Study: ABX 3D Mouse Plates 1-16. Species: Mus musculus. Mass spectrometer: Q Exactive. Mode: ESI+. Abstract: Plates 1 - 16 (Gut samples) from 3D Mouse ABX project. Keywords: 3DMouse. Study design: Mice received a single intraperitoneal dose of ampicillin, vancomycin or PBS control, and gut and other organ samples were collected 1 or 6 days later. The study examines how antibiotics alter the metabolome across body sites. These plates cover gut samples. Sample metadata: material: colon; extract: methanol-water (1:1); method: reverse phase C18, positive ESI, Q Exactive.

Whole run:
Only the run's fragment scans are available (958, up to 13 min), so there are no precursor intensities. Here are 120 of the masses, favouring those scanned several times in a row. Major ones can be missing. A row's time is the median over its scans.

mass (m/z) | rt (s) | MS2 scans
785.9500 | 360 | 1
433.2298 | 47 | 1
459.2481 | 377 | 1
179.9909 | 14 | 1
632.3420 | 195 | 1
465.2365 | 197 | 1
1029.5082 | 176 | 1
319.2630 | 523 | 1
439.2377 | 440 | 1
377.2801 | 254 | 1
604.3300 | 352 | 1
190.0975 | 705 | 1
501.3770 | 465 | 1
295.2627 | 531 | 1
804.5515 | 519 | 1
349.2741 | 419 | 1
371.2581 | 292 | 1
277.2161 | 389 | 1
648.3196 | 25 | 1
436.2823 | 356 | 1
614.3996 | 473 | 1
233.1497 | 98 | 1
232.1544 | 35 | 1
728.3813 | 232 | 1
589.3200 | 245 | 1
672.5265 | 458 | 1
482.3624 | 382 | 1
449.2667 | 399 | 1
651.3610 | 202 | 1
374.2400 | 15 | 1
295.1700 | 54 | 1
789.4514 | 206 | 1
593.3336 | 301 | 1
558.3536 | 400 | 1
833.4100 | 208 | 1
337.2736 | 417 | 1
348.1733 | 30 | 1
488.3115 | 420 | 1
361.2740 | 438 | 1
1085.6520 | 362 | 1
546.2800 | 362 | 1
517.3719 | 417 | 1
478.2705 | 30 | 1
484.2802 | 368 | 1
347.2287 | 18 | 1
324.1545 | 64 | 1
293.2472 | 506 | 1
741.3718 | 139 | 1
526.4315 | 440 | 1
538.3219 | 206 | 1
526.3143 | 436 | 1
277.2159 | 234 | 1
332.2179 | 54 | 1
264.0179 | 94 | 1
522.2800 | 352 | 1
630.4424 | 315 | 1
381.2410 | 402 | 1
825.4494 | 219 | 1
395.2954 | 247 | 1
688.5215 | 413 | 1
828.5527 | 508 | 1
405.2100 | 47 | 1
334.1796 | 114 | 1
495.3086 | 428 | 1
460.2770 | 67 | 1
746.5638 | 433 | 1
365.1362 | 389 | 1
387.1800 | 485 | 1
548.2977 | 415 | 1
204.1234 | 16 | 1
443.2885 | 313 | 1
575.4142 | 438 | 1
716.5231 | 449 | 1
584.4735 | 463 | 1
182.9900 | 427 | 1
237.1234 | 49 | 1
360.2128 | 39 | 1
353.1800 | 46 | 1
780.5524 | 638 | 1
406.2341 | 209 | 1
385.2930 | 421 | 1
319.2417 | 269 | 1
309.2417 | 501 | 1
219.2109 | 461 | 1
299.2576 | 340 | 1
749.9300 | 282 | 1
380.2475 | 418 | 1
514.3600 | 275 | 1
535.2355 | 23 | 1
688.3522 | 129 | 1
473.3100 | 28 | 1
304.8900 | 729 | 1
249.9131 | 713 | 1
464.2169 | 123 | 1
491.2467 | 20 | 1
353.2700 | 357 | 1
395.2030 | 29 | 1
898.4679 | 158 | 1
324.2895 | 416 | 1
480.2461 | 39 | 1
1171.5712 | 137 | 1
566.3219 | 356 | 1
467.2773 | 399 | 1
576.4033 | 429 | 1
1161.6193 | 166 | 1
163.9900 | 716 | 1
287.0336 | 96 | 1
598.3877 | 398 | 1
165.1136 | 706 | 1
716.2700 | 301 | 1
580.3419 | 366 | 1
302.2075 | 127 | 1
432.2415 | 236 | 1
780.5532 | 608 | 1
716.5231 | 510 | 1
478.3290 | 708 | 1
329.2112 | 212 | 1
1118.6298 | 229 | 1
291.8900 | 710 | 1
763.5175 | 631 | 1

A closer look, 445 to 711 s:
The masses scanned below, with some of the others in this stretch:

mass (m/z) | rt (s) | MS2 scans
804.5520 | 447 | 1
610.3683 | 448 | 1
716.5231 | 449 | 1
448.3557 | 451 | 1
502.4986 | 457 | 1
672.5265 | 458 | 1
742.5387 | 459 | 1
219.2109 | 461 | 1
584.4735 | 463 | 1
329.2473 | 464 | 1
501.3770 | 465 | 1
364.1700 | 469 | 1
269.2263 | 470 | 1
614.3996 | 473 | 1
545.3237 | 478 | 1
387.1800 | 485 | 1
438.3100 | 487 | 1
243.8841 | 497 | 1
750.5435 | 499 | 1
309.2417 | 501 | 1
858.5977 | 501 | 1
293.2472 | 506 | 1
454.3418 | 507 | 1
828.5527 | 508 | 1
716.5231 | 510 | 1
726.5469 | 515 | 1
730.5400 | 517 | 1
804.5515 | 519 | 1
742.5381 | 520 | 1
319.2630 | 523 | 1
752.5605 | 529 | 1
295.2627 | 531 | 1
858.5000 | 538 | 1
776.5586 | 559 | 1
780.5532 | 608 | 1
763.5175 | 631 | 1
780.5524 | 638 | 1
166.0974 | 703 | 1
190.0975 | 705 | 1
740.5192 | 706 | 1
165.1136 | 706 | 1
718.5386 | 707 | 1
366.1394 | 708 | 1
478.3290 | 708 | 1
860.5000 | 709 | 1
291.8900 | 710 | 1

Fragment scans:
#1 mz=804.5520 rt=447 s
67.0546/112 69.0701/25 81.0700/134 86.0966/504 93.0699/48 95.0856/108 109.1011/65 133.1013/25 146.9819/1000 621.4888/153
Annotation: A weak lead: PC 36:4, C44H80NO8P, [M+Na]+. (p = 0.59).
Peaks: 621.4888 C41H65O4+ | 146.9819 C2H5NaO4P+ | 109.1011 C8H13+ | 95.0856 C7H11+ | 93.0699 C7H9+ | 86.0966 C5H12N+ | 81.0700 C6H9+ | 67.0546 C5H7+

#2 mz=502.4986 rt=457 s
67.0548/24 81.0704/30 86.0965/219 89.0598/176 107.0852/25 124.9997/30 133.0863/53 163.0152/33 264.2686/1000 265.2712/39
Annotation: Probably Cer 34:1;O2, C34H67NO3, as [M+H-2H2O]+. (p = 0.83).
Peaks: 264.2686 C18H34N+ | 86.0965 C5H12N+

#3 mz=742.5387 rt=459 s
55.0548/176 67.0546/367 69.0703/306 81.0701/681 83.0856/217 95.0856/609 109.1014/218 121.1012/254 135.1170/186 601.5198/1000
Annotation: Composition C41H77NO8P+; not identified further. (p = 1.00). Likely class: Glycerophospholipids.
Peaks: 601.5198 C39H69O4+ | 135.1170 C10H15+ | 121.1012 C9H13+ | 109.1014 C8H13+ | 95.0856 C7H11+ | 83.0856 C6H11+ | 81.0701 C6H9+ | 69.0703 C5H9+ | 67.0546 C5H7+ | 55.0548 C4H7+

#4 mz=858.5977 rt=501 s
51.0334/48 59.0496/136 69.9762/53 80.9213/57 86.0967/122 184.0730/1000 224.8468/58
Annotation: [M+H]+ of PC 42:8, C50H84NO8P (rule-based lipid annotation).
Peaks: 184.0730 C5H15NO4P+ | 86.0967 C5H12N+ | 59.0496 C3H7O+

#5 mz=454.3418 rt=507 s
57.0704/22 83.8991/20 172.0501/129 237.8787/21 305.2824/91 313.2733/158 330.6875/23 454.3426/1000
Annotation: Fragments with one fitting formula: 172.0501 C9H6N3O+, 57.0704 C4H9+. Formula: undetermined. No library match.

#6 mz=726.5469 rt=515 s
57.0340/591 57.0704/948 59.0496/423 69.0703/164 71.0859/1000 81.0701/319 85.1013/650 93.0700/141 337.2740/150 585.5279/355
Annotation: A weak lead: PE O-36:4, C41H76NO7P, [M+H]+. (p = 0.59).
Peaks: 337.2740 C21H37O3+ | 93.0700 C7H9+ | 85.1013 C6H13+ | 81.0701 C6H9+ | 71.0859 C5H11+ | 69.0703 C5H9+ | 59.0496 C3H7O+ | 57.0704 C4H9+ | 57.0340 C3H5O+

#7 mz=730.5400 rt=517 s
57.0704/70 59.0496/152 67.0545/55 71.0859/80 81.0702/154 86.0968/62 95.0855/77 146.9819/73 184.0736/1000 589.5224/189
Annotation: Composition C40H77NO8P+; not identified further. (p = 1.00).
Peaks: 184.0736 C5H15NO4P+ | 95.0855 C7H11+ | 86.0968 C5H12N+ | 81.0702 C6H9+ | 71.0859 C5H11+ | 67.0545 C5H7+ | 59.0496 C3H7O+ | 57.0704 C4H9+

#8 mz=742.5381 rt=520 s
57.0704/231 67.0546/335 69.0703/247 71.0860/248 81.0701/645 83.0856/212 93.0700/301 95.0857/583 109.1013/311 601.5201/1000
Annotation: Composition C41H77NO8P+; not identified further. (p = 1.00).
Peaks: 601.5201 C39H69O4+ | 109.1013 C8H13+ | 95.0857 C7H11+ | 93.0700 C7H9+ | 83.0856 C6H11+ | 81.0701 C6H9+ | 71.0860 C5H11+ | 69.0703 C5H9+ | 67.0546 C5H7+ | 57.0704 C4H9+

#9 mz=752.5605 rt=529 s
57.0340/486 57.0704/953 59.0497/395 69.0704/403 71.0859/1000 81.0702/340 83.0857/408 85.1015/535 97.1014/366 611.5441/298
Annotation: Composition C43H79NO7P+; not identified further. (p = 0.92). Likely class: Glycerophospholipids.
Peaks: 97.1014 C7H13+ | 85.1015 C6H13+ | 83.0857 C6H11+ | 81.0702 C6H9+ | 71.0859 C5H11+ | 69.0704 C5H9+ | 59.0497 C3H7O+ | 57.0704 C4H9+ | 57.0340 C3H5O+

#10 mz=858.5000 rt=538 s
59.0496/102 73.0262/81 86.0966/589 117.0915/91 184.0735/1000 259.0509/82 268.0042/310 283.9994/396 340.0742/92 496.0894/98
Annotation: Fragments with one fitting formula: 117.0915 C6H13O2+, 86.0966 C5H12N+, 59.0496 C3H7O+. Formula: undetermined. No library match.

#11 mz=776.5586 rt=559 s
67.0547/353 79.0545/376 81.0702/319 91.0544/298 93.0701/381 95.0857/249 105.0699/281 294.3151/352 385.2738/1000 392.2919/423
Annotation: Composition C45H79NO7P+; not identified further. (p = 0.99). Likely class: Glycerophospholipids.
Peaks: 392.2919 C20H43NO4P+ | 385.2738 C25H37O3+ | 294.3151 C20H40N+ | 105.0699 C8H9+ | 95.0857 C7H11+ | 93.0701 C7H9+ | 91.0544 C7H7+ | 81.0702 C6H9+ | 79.0545 C6H7+ | 67.0547 C5H7+

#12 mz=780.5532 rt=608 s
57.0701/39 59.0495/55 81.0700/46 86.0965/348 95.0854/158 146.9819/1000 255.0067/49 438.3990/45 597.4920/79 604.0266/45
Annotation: Ion C42H80NNaO8P+, likely [M+Na]+ of C42H80NO8P; structure open. (p = 0.76). Likely class: Glycerophospholipids.
Peaks: 146.9819 C2H5NaO4P+ | 95.0854 C7H11+ | 86.0965 C5H12N+ | 81.0700 C6H9+ | 59.0495 C3H7O+

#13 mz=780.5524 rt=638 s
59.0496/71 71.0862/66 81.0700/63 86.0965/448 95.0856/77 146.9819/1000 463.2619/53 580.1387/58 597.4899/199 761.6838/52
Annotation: Ion C42H80NNaO8P+, likely [M+Na]+ of C42H80NO8P; structure open. (p = 0.75). Likely class: Glycerophospholipids.
Peaks: 597.4899 C39H65O4+ | 146.9819 C2H5NaO4P+ | 95.0856 C7H11+ | 86.0965 C5H12N+ | 81.0700 C6H9+ | 71.0862 C5H11+ | 59.0496 C3H7O+

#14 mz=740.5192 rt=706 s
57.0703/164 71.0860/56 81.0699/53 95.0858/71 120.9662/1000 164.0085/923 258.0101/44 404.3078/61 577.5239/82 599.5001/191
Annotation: Best ion formula, uncertain: C39H76NNaO8P+. (p = 0.88). Likely class: Glycerophospholipids.
Peaks: 599.5001 C37H68NaO4+ | 164.0085 C2H8NNaO4P+ | 95.0858 C7H11+ | 81.0699 C6H9+ | 71.0860 C5H11+ | 57.0703 C4H9+

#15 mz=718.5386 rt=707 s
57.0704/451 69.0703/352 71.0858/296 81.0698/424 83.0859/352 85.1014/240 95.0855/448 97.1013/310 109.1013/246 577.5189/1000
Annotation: Composition C39H77NO8P+; not identified further. (p = 1.00). Likely class: Glycerophospholipids.
Peaks: 577.5189 C37H69O4+ | 109.1013 C8H13+ | 97.1013 C7H13+ | 95.0855 C7H11+ | 85.1014 C6H13+ | 83.0859 C6H11+ | 81.0698 C6H9+ | 71.0858 C5H11+ | 69.0703 C5H9+ | 57.0704 C4H9+

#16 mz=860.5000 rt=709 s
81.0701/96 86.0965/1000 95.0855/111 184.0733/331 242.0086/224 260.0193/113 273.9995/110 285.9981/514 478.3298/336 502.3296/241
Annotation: Fragments with one fitting formula: 95.0855 C7H11+, 86.0965 C5H12N+, 81.0701 C6H9+. Formula: undetermined. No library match.

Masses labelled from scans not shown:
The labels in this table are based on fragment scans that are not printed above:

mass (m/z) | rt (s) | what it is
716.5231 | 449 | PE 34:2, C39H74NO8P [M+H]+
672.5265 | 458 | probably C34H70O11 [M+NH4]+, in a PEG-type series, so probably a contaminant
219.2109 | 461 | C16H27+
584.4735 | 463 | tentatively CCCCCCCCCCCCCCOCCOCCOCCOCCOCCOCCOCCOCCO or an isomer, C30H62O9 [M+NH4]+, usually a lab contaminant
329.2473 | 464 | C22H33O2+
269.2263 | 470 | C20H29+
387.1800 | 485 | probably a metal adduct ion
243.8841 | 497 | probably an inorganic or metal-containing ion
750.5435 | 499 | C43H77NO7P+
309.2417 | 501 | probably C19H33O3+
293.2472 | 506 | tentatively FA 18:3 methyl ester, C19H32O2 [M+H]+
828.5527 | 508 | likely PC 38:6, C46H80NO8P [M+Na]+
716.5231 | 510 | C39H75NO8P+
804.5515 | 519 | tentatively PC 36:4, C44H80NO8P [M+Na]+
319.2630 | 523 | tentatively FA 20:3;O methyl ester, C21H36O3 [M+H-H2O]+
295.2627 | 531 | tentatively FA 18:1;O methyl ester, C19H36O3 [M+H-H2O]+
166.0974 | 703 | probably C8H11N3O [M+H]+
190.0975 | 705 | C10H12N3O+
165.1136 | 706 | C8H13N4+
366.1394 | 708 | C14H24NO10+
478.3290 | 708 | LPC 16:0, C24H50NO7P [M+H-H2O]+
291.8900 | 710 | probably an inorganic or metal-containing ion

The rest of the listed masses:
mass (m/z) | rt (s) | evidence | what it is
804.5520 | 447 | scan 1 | tentatively PC 36:4, C44H80NO8P [M+Na]+
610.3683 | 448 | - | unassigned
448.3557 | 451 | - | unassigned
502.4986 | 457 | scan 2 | likely Cer 34:1;O2, C34H67NO3 [M+H-2H2O]+
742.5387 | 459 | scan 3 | C41H77NO8P+
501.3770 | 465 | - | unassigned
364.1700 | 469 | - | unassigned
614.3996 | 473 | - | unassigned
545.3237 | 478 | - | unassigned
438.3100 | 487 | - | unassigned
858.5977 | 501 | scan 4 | PC 42:8, C50H84NO8P [M+H]+
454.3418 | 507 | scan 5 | unassigned
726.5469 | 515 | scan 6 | tentatively PE O-36:4, C41H76NO7P [M+H]+
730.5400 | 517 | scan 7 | C40H77NO8P+
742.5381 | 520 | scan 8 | C41H77NO8P+
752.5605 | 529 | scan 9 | C43H79NO7P+
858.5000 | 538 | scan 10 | unassigned
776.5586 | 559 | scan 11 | C45H79NO7P+
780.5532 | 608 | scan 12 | probably C42H80NO8P [M+Na]+
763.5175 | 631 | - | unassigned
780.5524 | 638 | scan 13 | probably C42H80NO8P [M+Na]+
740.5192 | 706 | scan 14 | tentatively C39H76NNaO8P+
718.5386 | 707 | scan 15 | C39H77NO8P+
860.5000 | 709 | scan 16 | unassigned